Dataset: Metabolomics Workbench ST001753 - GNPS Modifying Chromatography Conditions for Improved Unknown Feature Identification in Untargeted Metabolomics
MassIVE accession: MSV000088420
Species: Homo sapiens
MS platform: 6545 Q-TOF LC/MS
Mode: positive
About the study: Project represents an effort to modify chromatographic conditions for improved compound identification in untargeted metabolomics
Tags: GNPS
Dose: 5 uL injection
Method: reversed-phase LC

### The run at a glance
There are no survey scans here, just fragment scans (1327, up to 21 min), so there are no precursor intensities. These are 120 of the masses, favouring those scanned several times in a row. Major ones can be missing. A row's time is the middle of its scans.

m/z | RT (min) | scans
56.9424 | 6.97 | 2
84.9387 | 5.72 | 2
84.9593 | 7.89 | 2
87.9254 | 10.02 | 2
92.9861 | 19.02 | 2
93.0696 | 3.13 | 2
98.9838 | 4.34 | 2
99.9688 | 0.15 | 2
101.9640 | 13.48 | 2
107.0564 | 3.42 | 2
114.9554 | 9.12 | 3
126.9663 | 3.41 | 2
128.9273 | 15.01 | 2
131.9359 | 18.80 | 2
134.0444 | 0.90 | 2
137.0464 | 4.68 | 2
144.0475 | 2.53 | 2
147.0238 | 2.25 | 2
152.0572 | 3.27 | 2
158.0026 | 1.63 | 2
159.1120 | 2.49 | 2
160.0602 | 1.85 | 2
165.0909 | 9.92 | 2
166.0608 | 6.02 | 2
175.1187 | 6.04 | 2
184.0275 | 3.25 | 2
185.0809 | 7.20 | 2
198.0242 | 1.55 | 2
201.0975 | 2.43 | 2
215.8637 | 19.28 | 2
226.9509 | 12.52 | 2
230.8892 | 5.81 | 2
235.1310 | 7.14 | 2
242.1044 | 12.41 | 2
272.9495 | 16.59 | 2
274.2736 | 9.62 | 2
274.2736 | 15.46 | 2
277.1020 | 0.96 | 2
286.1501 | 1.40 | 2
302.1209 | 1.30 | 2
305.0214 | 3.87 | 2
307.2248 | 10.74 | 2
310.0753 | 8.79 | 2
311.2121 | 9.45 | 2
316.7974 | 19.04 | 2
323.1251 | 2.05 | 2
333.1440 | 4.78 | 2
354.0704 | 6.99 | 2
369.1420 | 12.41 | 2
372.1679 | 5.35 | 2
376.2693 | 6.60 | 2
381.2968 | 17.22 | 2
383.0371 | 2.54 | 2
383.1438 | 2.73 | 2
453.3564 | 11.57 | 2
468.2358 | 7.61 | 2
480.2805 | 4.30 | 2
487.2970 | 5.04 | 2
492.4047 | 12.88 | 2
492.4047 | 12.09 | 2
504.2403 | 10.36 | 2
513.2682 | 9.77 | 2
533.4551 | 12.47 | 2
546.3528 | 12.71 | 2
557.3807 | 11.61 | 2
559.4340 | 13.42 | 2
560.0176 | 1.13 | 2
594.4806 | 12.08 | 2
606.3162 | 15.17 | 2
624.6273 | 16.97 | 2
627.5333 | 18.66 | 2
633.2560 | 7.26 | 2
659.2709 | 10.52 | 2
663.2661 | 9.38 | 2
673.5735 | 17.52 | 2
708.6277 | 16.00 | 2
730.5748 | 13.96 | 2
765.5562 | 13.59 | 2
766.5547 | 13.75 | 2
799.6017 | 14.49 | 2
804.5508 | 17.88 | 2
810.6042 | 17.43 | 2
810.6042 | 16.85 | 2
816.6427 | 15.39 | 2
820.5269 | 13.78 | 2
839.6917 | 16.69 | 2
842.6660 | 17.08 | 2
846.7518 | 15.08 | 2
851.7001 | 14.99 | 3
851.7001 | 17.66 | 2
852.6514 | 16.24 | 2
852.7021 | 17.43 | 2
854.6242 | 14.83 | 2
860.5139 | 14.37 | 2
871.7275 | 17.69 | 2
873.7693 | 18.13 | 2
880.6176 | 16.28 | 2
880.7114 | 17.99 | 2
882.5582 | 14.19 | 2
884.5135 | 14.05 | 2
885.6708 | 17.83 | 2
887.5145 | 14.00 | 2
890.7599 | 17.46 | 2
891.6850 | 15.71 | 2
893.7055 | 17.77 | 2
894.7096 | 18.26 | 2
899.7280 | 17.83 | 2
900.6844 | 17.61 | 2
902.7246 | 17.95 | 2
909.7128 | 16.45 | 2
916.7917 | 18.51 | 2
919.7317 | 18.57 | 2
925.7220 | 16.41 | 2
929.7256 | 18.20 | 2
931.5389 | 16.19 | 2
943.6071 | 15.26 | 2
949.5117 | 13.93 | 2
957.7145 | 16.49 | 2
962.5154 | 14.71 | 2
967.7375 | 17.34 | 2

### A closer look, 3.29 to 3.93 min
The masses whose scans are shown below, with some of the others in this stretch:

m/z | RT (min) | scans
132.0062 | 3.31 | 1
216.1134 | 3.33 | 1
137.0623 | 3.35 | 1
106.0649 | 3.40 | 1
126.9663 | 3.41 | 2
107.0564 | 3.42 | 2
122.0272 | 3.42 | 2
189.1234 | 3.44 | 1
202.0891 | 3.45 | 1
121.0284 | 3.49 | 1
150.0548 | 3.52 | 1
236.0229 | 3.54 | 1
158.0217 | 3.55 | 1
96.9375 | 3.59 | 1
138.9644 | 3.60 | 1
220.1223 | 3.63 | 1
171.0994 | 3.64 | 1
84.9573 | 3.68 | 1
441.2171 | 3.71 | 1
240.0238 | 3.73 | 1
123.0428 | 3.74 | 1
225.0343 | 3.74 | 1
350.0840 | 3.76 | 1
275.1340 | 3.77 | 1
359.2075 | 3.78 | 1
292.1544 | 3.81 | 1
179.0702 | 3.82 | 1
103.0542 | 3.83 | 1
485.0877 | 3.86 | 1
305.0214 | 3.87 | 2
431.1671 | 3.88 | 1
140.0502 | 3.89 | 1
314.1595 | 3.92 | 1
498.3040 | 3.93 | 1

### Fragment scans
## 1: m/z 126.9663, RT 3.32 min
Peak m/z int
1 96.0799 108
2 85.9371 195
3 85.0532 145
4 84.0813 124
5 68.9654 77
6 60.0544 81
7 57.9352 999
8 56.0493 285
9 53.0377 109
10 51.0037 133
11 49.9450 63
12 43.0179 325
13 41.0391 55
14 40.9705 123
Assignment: Formula: undetermined. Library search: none.

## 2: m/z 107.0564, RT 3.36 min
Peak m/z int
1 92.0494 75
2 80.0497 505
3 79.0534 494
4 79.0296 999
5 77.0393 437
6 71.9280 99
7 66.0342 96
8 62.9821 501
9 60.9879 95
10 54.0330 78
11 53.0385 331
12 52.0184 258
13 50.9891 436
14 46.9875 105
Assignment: By mass alone: 54.0330 C3H4N+, 53.0385 C4H5+. Formula: undetermined. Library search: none.

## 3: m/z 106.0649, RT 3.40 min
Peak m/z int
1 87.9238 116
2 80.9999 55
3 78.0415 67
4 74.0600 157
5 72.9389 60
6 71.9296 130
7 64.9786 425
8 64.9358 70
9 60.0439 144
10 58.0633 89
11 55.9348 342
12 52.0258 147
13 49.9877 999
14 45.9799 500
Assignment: Formula: undetermined. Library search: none.

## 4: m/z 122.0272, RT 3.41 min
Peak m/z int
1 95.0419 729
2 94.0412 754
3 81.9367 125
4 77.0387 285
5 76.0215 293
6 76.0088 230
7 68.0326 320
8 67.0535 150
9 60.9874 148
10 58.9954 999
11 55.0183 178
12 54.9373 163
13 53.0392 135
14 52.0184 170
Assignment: [M+H]+ of C3H7NO2S; best candidate, uncertain: Cysteine, NC(CS)C(=O)O.

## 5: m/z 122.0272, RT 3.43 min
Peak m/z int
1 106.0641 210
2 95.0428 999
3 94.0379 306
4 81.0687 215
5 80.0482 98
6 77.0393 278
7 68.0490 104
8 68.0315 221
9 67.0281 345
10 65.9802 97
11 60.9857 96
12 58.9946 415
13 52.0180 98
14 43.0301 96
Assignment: Ion formula probably C3H8NO2S+.

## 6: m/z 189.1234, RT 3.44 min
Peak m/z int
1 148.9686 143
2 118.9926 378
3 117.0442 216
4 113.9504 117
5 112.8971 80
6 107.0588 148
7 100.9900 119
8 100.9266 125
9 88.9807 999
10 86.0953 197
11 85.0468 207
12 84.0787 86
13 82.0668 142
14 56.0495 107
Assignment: Ion C8H17N2O3+, likely [M+H]+ of C8H16N2O3; structure open. Some main peaks are unassigned, so the spectrum may be mixed.

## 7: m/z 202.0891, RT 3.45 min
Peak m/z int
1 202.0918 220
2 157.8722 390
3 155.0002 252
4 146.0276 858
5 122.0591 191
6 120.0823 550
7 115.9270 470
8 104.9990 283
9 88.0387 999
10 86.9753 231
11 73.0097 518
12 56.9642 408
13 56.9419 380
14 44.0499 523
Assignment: By mass alone: 88.0387 C3H6NO2+, 44.0499 C2H6N+. Formula: undetermined. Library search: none.

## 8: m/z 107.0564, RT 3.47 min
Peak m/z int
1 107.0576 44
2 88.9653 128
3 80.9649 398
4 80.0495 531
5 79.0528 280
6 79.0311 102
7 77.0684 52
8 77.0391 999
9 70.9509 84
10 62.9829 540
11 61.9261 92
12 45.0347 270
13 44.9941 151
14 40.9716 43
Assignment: Formula: undetermined. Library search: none.

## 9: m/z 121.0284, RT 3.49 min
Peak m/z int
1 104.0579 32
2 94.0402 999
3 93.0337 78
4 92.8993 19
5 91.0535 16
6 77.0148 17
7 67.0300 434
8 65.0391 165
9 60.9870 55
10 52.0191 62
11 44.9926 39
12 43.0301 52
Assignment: Ion formula probably C7H5O2+. The call may need more than this one scan.

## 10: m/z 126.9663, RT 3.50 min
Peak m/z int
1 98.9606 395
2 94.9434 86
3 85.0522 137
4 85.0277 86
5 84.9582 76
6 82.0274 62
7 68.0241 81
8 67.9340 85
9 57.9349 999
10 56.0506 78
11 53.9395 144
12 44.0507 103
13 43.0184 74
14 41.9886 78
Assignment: Likely inorganic or metal-containing ion.

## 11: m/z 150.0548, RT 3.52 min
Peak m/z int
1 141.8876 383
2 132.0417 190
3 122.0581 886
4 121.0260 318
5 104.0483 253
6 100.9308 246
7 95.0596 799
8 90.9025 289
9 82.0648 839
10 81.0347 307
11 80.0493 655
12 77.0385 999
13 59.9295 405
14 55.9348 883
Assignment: Ion C8H8NO2+, likely [M+H]+ of C8H7NO2; structure open.

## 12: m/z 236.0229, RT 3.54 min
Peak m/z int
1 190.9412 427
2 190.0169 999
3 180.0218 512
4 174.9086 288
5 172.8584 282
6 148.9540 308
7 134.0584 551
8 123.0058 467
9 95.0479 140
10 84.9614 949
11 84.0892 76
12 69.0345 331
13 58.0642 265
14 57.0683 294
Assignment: Precursor loses CH2O2 to 190.0169. By mass alone: 69.0345 C4H5O+, 58.0642 C3H8N+. Formula: undetermined. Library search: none.

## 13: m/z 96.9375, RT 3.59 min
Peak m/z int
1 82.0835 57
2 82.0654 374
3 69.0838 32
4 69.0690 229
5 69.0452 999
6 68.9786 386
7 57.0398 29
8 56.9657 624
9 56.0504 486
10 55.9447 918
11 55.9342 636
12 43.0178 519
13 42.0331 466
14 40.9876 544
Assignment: Formula: undetermined. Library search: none.

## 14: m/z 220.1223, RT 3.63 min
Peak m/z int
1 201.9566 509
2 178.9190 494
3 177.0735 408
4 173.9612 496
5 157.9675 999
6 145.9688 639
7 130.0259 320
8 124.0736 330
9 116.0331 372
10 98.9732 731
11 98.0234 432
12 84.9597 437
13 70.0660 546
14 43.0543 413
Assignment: By mass alone: 70.0660 C4H8N+, 43.0543 C3H7+. Formula: undetermined. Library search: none.

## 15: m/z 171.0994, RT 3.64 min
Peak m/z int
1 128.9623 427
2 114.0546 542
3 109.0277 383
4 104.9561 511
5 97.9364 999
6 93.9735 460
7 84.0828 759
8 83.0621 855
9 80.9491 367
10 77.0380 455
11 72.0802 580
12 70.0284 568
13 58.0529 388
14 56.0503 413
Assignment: By mass alone: 114.0546 C5H8NO2+. Formula: undetermined. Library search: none.

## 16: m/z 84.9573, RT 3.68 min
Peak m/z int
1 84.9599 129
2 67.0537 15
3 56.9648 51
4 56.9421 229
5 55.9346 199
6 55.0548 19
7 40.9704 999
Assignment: Likely inorganic or metal-containing ion.

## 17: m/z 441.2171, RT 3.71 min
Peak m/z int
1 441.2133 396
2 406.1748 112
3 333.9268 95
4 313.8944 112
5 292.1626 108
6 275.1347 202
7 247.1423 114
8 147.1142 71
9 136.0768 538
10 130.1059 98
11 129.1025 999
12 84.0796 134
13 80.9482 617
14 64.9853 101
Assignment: Ion formula probably C20H33N4O5S+.
Peak formulas, by exact mass:
441.2133 C20H33N4O5S+ (precursor)
275.1347 C10H19N4O5+
247.1423 C14H19N2O2+
129.1025 C6H13N2O+
84.0796 C5H10N+
Structure candidates for C20H32N4O5S [M+H]+, most likely first:
Tyr-Lys-Met, CSCCC(NC(=O)C(CCCCN)NC(=O)C(N)Cc1ccc(O)cc1)C(=O)O, p=0.19
Lys-Tyr-Met, CSCCC(NC(=O)C(Cc1ccc(O)cc1)NC(=O)C(N)CCCCN)C(=O)O, p=0.07
Tyr-Met-Lys, CSCCC(NC(=O)C(N)Cc1ccc(O)cc1)C(=O)NC(CCCCN)C(=O)O, p=0.07
Met-Tyr-Lys, CSCCC(N)C(=O)NC(Cc1ccc(O)cc1)C(=O)NC(CCCCN)C(=O)O, p=0.05
Met-Lys-Tyr, CSCCC(N)C(=O)NC(CCCCN)C(=O)NC(Cc1ccc(O)cc1)C(=O)O, p=0.05
not listed, p=0.57

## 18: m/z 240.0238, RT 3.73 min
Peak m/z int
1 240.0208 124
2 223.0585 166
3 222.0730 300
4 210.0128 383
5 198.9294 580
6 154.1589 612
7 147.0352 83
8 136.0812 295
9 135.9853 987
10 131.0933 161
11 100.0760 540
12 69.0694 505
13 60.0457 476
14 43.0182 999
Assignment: Precursor loses CH2O to 210.0128. By mass alone: 43.0182 C2H3O+. Formula: undetermined. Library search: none.

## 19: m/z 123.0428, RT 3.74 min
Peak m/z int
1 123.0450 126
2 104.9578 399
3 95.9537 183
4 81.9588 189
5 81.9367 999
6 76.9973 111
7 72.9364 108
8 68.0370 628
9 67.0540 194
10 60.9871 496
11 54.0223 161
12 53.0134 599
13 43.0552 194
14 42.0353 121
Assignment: By mass alone: 67.0540 C5H7+, 53.0134 C2HN2+, 43.0552 C3H7+. Formula: undetermined. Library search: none.

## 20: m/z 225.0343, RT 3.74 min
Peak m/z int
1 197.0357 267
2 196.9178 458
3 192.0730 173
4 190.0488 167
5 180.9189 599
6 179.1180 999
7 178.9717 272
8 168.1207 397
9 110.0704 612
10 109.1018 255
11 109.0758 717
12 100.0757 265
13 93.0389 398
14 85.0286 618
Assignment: By mass alone: 85.0286 C4H5O2+. Formula: undetermined. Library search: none.

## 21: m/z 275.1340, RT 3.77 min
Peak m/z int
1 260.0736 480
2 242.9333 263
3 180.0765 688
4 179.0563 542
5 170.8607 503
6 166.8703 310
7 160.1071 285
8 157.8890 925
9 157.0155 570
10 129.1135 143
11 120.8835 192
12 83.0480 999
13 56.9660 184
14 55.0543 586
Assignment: By mass alone: 160.1071 C6H14N3O2+, 55.0543 C4H7+. Formula: undetermined. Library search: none.

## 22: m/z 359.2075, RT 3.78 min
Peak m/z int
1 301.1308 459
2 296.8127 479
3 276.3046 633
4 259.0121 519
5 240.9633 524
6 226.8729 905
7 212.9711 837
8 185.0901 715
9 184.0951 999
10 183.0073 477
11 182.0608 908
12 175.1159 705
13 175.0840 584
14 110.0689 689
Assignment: Formula: undetermined. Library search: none.

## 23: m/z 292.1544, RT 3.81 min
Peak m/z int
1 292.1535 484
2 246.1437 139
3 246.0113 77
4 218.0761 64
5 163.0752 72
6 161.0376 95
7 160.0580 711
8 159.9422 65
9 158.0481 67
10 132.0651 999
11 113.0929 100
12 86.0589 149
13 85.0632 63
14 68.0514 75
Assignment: By mass alone: 132.0651 C5H10NO3+, 86.0589 C4H8NO+. Formula: undetermined. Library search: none.

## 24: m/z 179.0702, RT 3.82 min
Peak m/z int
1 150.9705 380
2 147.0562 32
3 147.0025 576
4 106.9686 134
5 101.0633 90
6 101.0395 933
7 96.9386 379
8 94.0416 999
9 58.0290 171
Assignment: Ion formula probably C10H11O3+.
Peak formulas, by exact mass:
101.0395 C8H5+ (loss of C2H6O3)
94.0416 C6H6O+•
Structure candidates for C10H10O3 [M+H]+, most likely first:
5-(1,4-dioxin-2-yl)cyclohexa-1,5-dien-1-ol, OC1=CCCC(C2=COC=CO2)=C1, p=0.08
5-Acetyl-2-methoxybenzaldehyde, COc1ccc(C(C)=O)cc1C=O, p=0.04
not listed, p=0.88

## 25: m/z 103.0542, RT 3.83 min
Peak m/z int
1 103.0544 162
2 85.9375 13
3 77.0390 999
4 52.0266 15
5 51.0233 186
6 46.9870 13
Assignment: Ion formula C8H7+; adduct and structure open.
Peak formulas, by exact mass:
103.0544 C8H7+ (precursor)
77.0390 C6H5+ (loss of C2H2)
51.0233 C4H3+ (loss of C4H4)

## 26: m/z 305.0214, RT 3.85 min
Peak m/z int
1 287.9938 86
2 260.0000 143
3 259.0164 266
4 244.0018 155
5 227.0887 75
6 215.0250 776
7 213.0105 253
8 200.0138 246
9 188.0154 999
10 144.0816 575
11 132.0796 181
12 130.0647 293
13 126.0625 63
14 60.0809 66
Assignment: Precursor loses CH3NO to 260.0000, CH2O2 to 259.0164. By mass alone: 130.0647 C9H8N+, 60.0809 C3H10N+. Formula: undetermined. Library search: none.

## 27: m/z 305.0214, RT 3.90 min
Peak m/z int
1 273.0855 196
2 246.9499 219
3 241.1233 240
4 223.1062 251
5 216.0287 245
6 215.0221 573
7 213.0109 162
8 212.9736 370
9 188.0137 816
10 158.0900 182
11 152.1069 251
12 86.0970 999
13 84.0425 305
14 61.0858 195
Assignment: By mass alone: 86.0970 C5H12N+. Formula: undetermined. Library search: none.

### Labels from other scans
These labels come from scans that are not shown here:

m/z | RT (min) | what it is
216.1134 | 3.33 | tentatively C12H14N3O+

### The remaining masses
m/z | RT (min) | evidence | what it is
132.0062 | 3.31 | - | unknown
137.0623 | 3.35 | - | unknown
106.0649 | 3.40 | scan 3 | unknown
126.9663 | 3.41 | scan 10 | probably an inorganic or metal-containing ion
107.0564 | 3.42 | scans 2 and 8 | unknown
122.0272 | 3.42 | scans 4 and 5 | tentatively Cysteine, C3H7NO2S [M+H]+
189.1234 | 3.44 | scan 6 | probably C8H16N2O3 [M+H]+ (the spectrum may be mixed)
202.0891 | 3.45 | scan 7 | unknown
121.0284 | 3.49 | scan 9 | tentatively C7H5O2+
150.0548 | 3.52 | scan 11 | probably C8H7NO2 [M+H]+
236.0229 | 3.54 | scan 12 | unknown
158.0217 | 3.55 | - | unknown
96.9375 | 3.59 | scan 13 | unknown
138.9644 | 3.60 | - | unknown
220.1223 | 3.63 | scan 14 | unknown
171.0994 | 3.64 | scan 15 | unknown
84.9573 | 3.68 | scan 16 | probably an inorganic or metal-containing ion
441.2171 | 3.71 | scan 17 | tentatively C20H33N4O5S+
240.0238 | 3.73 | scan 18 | unknown
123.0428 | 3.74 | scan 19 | unknown
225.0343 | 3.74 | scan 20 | unknown
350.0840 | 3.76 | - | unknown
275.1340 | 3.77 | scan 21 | unknown
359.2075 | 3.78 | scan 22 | unknown
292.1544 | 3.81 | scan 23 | unknown
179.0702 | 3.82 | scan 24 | tentatively C10H11O3+
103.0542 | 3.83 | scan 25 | C8H7+
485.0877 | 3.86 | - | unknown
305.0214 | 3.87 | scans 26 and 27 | unknown
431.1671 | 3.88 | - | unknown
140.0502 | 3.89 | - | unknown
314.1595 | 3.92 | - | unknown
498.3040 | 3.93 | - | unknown